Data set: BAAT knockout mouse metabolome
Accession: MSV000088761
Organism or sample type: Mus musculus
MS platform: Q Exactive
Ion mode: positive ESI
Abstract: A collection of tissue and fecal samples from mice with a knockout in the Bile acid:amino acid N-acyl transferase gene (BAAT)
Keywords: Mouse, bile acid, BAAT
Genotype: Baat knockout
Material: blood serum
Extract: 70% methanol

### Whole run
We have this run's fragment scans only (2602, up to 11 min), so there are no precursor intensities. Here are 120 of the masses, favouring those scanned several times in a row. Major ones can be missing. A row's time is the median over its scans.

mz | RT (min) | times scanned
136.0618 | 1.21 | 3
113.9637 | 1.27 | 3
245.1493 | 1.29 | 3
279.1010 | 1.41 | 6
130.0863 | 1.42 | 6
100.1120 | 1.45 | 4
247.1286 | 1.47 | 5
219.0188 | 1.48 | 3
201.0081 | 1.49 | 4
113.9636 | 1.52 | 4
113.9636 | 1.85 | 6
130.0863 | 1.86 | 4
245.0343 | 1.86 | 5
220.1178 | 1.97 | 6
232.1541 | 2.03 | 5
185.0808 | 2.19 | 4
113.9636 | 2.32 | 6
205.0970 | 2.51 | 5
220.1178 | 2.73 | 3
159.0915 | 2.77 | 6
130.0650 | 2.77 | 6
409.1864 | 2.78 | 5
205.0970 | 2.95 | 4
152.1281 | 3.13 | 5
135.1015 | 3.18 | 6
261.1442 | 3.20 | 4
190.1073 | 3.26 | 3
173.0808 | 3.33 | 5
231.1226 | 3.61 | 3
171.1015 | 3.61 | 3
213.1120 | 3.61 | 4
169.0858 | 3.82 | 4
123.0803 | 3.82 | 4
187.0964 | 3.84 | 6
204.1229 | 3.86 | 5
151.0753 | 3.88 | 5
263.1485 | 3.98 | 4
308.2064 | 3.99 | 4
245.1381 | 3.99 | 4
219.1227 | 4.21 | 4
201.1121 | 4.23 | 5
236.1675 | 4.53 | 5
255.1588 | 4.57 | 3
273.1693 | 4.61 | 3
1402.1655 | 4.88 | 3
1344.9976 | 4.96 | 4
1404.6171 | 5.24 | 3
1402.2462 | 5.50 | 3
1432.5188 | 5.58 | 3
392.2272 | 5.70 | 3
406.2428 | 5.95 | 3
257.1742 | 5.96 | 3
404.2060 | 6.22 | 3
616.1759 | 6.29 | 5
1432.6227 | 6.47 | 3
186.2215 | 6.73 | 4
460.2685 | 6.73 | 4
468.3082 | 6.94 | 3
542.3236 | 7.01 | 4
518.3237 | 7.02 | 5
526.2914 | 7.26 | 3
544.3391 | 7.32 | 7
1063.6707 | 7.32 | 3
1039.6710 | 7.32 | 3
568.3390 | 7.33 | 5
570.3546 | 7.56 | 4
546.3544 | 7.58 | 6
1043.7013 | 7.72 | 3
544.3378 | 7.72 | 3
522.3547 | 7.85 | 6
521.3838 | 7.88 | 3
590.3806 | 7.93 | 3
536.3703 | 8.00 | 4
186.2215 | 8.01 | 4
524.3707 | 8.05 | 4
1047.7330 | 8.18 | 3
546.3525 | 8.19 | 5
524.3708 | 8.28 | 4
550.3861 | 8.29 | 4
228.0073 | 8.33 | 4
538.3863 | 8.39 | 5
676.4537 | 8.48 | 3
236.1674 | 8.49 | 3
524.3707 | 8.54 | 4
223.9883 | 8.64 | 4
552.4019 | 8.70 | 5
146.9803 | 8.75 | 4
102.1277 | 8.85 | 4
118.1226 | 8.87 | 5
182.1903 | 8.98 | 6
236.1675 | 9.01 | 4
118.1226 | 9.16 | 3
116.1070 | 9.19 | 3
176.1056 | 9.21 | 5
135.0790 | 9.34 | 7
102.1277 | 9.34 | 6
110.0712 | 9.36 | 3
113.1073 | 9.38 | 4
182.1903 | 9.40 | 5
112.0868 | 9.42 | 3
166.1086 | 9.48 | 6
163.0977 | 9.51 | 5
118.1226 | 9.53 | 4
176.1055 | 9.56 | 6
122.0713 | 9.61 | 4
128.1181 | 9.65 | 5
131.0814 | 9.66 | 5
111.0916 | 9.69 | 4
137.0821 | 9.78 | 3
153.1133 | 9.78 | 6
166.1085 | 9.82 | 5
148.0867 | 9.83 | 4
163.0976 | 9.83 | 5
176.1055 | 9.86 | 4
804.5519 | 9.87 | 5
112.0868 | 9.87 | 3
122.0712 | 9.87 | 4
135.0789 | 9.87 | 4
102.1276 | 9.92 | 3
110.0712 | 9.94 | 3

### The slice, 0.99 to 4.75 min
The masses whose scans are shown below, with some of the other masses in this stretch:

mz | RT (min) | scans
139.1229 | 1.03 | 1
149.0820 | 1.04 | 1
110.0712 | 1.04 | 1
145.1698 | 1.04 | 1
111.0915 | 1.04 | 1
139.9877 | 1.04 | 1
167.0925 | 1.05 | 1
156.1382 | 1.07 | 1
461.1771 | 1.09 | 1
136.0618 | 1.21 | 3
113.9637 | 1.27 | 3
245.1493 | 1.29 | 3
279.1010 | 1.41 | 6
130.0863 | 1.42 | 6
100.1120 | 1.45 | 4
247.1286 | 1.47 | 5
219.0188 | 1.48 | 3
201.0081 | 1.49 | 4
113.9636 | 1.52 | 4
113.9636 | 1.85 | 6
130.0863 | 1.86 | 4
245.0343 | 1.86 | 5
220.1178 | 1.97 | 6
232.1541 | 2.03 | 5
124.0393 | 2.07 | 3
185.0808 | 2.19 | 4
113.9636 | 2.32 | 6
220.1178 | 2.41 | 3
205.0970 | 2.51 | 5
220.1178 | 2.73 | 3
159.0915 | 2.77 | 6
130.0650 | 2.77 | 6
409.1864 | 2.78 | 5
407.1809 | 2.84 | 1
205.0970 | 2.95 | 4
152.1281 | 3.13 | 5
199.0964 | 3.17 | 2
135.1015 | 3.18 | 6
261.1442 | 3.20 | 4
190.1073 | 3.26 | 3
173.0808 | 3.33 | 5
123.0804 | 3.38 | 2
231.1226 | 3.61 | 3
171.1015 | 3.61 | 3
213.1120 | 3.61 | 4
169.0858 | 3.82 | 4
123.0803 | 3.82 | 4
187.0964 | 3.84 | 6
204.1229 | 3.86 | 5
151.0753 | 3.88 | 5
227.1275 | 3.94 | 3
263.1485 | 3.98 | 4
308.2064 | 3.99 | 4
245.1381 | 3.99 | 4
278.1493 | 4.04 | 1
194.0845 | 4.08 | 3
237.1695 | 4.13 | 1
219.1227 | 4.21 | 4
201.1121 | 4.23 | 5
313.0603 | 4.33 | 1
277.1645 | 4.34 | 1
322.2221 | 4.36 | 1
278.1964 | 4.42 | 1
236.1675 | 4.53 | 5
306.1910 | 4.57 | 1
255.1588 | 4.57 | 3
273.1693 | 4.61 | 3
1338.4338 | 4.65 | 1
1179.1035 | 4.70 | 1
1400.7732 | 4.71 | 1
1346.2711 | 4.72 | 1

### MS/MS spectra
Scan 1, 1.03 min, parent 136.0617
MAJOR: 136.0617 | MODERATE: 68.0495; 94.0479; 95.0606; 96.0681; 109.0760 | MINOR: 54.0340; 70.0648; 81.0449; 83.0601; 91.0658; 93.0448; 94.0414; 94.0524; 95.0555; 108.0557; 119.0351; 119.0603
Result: Composition C5H6N5+; not identified further.

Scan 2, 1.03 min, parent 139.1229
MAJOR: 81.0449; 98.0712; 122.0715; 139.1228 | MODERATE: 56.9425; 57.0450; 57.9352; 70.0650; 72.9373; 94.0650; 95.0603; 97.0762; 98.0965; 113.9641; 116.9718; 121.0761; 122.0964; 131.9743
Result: Composition C8H15N2+; not identified further. This scan alone may not settle the call.

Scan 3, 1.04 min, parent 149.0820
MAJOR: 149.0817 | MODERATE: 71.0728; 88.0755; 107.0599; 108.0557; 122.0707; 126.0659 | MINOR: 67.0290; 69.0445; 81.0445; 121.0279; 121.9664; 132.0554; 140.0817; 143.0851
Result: Composition C7H9N4+; not identified further.

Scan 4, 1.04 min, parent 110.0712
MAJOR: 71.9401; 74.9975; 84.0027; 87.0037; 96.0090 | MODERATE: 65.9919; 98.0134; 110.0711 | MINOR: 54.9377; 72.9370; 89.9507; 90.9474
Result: Best ion formula, uncertain: C5H8N3+. This scan alone may not settle the call. Some main peaks are unassigned, so the spectrum may be mixed.

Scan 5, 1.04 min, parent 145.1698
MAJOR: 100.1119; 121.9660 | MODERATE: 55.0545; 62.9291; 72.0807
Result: Best ion formula, uncertain: C8H21N2+. Confidence 0.71. Class: Organonitrogen compounds.
Possible structures for C8H20N2 [M+H]+ (probability):
- 1-N,1-N,3-N,3-N-tetramethylbutane-1,3-diamine, CC(CCN(C)C)N(C)C, p=0.10
- N',N'-dimethylhexane-1,6-diamine, CN(C)CCCCCCN, p=0.07
- N,N'-diethylbutane-1,4-diamine, CCNCCCCNCC, p=0.04
- other, p=0.79
Peak formulas, by exact mass:
- 55.0545: C4H7+
- 72.0807: C4H10N+
- 100.1119: C6H14N+

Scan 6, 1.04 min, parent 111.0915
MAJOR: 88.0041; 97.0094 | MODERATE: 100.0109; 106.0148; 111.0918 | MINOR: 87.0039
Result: Composition C6H11N2+; not identified further. This scan alone may not settle the call. Some main peaks are unassigned, so the spectrum may be mixed.

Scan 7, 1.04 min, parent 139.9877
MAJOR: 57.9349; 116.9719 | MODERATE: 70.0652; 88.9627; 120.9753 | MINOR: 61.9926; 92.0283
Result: Likely inorganic or metal-containing ion. This scan alone may not settle the call. Confidence 0.78.

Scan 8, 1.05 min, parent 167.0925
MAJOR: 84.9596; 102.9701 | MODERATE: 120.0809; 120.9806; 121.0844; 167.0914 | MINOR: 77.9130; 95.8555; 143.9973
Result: Best ion formula, uncertain: C7H11N4O+. This scan alone may not settle the call. Some main peaks are unassigned, so the spectrum may be mixed.

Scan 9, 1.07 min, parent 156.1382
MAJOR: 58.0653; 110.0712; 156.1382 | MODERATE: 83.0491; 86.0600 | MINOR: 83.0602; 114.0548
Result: [M+H]+ of C9H17NO, probably Triacetonamine, CC1(C)CC(=O)CC(C)(C)N1. Confidence 0.84. Class: Piperidines.
Possible structures for C9H17NO [M+H]+ (probability):
- Triacetonamine, CC1(C)CC(=O)CC(C)(C)N1, p=0.84
- other, p=0.16
Peak formulas, by exact mass:
- 58.0653: C3H8N+
- 83.0491: C5H7O+
- 86.0600: C4H8NO+
- 156.1382: C9H18NO+ precursor

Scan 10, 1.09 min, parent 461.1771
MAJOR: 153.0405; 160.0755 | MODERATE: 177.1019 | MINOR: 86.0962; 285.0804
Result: No formula scored well. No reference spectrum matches.

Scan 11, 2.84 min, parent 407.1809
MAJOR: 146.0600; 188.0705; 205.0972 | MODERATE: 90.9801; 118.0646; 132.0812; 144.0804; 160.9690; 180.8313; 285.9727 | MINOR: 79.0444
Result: Likely formula C20H26N2O7 ([M+H]+, ion C20H27N2O7+). Confidence 0.81. Class: Carboxylic acids and derivatives.
Peak formulas, by exact mass:
- 118.0646: C8H8N+
- 132.0812: C9H10N+
- 144.0804: C10H10N+
- 146.0600: C9H8NO+
- 188.0705: C11H10NO2+
- 205.0972: C11H13N2O2+

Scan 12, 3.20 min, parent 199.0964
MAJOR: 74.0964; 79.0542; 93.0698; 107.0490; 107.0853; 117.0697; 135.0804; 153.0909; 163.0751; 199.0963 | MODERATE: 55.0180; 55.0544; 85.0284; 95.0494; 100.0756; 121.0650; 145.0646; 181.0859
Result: Likely formula C10H14O4 ([M+H]+, ion C10H15O4+). Confidence 0.85.
Peak formulas, by exact mass:
- 55.0180: C3H3O+
- 55.0544: C4H7+
- 79.0542: C6H7+
- 85.0284: C4H5O2+
- 93.0698: C7H9+
- 95.0494: C6H7O+
- 107.0490: C7H7O+
- 107.0853: C8H11+
- 117.0697: C9H9+
- 121.0650: C8H9O+
- 135.0804: C9H11O+
- 145.0646: C10H9O+
- 153.0909: C9H13O2+
- 163.0751: C10H11O2+
- 181.0859: C10H13O3+
- 199.0963: C10H15O4+ precursor

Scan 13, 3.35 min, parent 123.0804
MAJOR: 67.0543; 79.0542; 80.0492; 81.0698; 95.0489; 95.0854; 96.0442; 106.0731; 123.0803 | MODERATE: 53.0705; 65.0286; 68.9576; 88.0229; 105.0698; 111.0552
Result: Likely formula C8H10O ([M+H]+, ion C8H11O+). Confidence 0.80.
Peak formulas, by exact mass:
- 67.0543: C5H7+
- 79.0542: C6H7+
- 81.0698: C6H9+
- 95.0489: C6H7O+
- 95.0854: C7H11+
- 105.0698: C8H9+
- 123.0803: C8H11O+ precursor

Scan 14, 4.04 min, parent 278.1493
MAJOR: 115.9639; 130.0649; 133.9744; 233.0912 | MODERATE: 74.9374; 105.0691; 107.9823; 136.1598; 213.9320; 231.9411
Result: Likely formula C14H16N2O3 ([M+NH4]+, ion C14H20N3O3+). This scan alone may not settle the call. Confidence 0.72.
Peak formulas, by exact mass:
- 105.0691: C8H9+
- 130.0649: C9H8N+
- 233.0912: C12H13N2O3+

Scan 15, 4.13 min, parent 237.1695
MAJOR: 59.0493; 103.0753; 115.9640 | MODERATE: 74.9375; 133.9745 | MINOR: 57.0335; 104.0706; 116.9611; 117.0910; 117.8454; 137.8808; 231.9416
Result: Likely formula C11H24O5 ([M+H]+, ion C11H25O5+). Confidence 0.90. Class: Organooxygen compounds. This scan alone may not settle the call.
Peak formulas, by exact mass:
- 59.0493: C3H7O+
- 103.0753: C5H11O2+
- 117.0910: C6H13O2+

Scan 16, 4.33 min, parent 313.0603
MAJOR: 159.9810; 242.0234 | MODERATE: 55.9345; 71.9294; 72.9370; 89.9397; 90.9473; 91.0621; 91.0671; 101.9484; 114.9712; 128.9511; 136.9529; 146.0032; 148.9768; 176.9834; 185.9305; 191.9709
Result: Likely inorganic or metal-containing ion. Confidence 0.80.

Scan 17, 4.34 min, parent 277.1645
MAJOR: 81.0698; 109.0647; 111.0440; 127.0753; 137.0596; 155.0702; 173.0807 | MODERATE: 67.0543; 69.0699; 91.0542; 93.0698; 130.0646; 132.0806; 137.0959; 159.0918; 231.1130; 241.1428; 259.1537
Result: Best ion formula, uncertain: C13H25O6+. This ion alone may not settle the call. Confidence 0.88.
Peak formulas, by exact mass:
- 67.0543: C5H7+
- 69.0699: C5H9+
- 81.0698: C6H9+
- 91.0542: C7H7+
- 93.0698: C7H9+
- 109.0647: C7H9O+
- 111.0440: C6H7O2+
- 127.0753: C7H11O2+
- 137.0596: C8H9O2+
- 137.0959: C9H13O+
- 173.0807: C8H13O4+
- 241.1428: C13H21O4+
- 259.1537: C13H23O5+

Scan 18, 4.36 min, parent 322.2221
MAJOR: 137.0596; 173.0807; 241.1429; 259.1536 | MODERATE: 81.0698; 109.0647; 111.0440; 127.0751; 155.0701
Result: Composition C15H32NO6+; not identified further. Confidence 0.96.
Peak formulas, by exact mass:
- 81.0698: C6H9+
- 109.0647: C7H9O+
- 111.0440: C6H7O2+
- 127.0751: C7H11O2+
- 137.0596: C8H9O2+
- 155.0701: C8H11O3+
- 173.0807: C8H13O4+
- 241.1429: C13H21O4+
- 259.1536: C13H23O5+

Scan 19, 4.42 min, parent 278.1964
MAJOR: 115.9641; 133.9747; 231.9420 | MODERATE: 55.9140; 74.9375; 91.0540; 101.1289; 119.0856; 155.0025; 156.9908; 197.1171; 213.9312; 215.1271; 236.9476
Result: No formula scored well. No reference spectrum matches.

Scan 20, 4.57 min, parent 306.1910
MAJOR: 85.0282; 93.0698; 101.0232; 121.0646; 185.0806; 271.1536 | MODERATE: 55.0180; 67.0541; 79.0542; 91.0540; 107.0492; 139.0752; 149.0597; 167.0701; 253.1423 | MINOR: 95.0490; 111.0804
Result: Likely formula C14H24O6 ([M+NH4]+, ion C14H28NO6+). Confidence 0.94.
Peak formulas, by exact mass:
- 55.0180: C3H3O+
- 67.0541: C5H7+
- 79.0542: C6H7+
- 85.0282: C4H5O2+
- 91.0540: C7H7+
- 93.0698: C7H9+
- 95.0490: C6H7O+
- 101.0232: C4H5O3+
- 107.0492: C7H7O+
- 121.0646: C8H9O+
- 139.0752: C8H11O2+
- 149.0597: C9H9O2+
- 167.0701: C9H11O3+
- 253.1423: C14H21O4+
- 271.1536: C14H23O5+

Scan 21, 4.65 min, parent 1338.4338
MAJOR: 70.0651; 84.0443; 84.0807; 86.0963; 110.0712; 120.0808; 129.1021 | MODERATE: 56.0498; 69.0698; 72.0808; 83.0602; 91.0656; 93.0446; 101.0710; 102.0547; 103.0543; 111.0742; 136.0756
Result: Fragments with one fitting formula: 136.0756 C8H10NO+, 129.1021 C6H13N2O+, 120.0808 C8H10N+, 110.0712 C5H8N3+, 103.0543 C8H7+, 102.0547 C4H8NO2+, 101.0710 C4H9N2O+, 93.0446 C5H5N2+, 86.0963 C5H12N+, 84.0807 C5H10N+, 84.0443 C4H6NO+, 83.0602 C4H7N2+, 72.0808 C4H10N+, 70.0651 C4H8N+, 69.0698 C5H9+, 56.0498 C3H6N+. Often a marker: 120.0808 (phenylalanine immonium), 110.0712 (histidine immonium), 86.0963 (leucine or isoleucine immonium); isomers are possible. No formula scored well. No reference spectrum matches.

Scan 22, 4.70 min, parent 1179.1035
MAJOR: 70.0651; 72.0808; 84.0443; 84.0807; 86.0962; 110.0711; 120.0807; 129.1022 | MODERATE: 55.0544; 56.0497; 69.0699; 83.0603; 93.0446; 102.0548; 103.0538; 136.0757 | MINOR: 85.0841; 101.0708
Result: Fragments with one fitting formula: 136.0757 C8H10NO+, 129.1022 C6H13N2O+, 120.0807 C8H10N+, 110.0711 C5H8N3+, 103.0538 C8H7+, 102.0548 C4H8NO2+, 93.0446 C5H5N2+, 86.0962 C5H12N+, 84.0807 C5H10N+, 84.0443 C4H6NO+, 83.0603 C4H7N2+, 72.0808 C4H10N+, 70.0651 C4H8N+, 69.0699 C5H9+, 56.0497 C3H6N+, 55.0544 C4H7+. Often a marker: 136.0757 (tyrosine immonium), 120.0807 (phenylalanine immonium), 110.0711 (histidine immonium); isomers are possible. No formula scored well. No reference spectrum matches.

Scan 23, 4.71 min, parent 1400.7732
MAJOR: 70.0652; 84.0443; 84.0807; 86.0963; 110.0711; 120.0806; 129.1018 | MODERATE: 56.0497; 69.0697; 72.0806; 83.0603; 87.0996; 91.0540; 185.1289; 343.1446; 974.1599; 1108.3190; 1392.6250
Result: Fragments with one fitting formula: 129.1018 C6H13N2O+, 120.0806 C8H10N+, 110.0711 C5H8N3+, 91.0540 C7H7+, 86.0963 C5H12N+, 84.0807 C5H10N+, 84.0443 C4H6NO+, 83.0603 C4H7N2+, 72.0806 C4H10N+, 70.0652 C4H8N+, 69.0697 C5H9+, 56.0497 C3H6N+. Often a marker: 120.0806 (phenylalanine immonium), 110.0711 (histidine immonium), 86.0963 (leucine or isoleucine immonium); isomers are possible. No formula scored well. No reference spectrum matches.

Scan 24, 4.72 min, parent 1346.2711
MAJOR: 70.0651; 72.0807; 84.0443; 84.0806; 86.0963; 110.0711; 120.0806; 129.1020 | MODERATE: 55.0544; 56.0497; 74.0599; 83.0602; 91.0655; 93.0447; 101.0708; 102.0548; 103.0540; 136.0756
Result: Fragments with one fitting formula: 136.0756 C8H10NO+, 129.1020 C6H13N2O+, 120.0806 C8H10N+, 110.0711 C5H8N3+, 103.0540 C8H7+, 102.0548 C4H8NO2+, 101.0708 C4H9N2O+, 93.0447 C5H5N2+, 86.0963 C5H12N+, 84.0806 C5H10N+, 84.0443 C4H6NO+, 83.0602 C4H7N2+, 74.0599 C3H8NO+, 72.0807 C4H10N+, 70.0651 C4H8N+, 56.0497 C3H6N+, 55.0544 C4H7+. Often a marker: 136.0756 (tyrosine immonium), 120.0806 (phenylalanine immonium), 110.0711 (histidine immonium); isomers are possible. No formula scored well. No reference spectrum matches.

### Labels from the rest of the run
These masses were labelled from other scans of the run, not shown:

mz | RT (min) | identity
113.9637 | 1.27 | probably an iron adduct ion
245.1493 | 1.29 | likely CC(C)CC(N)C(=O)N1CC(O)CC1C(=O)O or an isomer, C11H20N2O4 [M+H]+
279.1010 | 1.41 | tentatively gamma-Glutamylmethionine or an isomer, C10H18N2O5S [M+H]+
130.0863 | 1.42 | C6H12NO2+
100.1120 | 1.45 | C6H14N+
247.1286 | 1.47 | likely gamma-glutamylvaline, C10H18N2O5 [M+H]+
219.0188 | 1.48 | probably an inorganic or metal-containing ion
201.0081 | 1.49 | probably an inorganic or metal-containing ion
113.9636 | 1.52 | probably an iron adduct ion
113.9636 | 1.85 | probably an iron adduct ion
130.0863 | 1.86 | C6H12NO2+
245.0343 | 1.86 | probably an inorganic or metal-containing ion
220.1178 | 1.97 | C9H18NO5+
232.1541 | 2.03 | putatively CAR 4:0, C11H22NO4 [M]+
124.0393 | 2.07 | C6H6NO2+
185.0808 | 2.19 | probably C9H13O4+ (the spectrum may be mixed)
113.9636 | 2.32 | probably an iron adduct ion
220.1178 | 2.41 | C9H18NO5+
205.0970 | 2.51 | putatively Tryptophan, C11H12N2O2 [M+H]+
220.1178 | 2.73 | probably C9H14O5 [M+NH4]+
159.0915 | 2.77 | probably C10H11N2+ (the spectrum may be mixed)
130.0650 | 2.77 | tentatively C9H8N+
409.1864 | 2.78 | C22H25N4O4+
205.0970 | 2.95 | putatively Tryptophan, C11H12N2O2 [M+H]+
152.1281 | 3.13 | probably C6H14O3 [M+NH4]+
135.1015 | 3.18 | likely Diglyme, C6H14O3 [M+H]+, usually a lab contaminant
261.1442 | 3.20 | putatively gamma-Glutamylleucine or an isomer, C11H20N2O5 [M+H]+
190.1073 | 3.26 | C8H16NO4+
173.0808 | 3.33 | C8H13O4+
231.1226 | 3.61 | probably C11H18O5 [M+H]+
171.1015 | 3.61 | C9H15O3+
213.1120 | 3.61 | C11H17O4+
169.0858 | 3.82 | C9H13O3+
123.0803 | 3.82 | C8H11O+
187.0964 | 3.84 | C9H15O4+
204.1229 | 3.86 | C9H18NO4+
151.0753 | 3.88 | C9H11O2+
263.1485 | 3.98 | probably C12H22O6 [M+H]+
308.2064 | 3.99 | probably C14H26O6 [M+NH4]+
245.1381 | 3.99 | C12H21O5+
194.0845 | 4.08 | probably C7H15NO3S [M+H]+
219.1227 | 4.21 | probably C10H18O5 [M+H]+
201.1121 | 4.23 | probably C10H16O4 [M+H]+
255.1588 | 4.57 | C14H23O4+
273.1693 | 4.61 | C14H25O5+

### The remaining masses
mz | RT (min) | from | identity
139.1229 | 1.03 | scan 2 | probably C8H15N2+
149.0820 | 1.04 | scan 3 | probably C7H9N4+
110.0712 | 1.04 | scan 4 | tentatively C5H8N3+ (the spectrum may be mixed)
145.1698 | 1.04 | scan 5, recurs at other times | tentatively C8H21N2+ (perhaps background, or a peak's tail)
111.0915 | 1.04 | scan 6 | probably C6H11N2+ (the spectrum may be mixed)
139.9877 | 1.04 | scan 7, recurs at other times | probably an inorganic or metal-containing ion (perhaps background, or a peak's tail)
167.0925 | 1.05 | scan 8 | tentatively C7H11N4O+ (the spectrum may be mixed)
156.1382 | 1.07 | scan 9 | likely Triacetonamine, C9H17NO [M+H]+, usually a lab contaminant
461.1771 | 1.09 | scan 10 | unassigned
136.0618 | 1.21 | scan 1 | probably C5H6N5+
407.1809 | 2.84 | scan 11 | probably C20H26N2O7 [M+H]+
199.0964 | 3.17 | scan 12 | probably C10H14O4 [M+H]+
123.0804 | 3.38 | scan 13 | probably C8H10O [M+H]+
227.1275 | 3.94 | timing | probably [M+H-2H2O]+ of the molecule that gives 263.1485 (C12H22O6)
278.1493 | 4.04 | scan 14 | probably C14H16N2O3 [M+NH4]+
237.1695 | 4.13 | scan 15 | probably C11H24O5 [M+H]+
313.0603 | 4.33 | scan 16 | probably an inorganic or metal-containing ion
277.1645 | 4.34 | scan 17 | tentatively C13H25O6+
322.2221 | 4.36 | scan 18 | C15H32NO6+
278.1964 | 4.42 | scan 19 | unassigned
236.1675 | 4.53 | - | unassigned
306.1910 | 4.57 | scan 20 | probably C14H24O6 [M+NH4]+
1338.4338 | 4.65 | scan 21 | unassigned
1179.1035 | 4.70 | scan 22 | unassigned
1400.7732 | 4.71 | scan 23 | unassigned
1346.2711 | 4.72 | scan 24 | unassigned

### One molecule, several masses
- At 3.98 min, 2 masses probably come from one molecule, C12H22O6: 263.1485 [M+H]+ and 227.1275 [M+H-2H2O]+.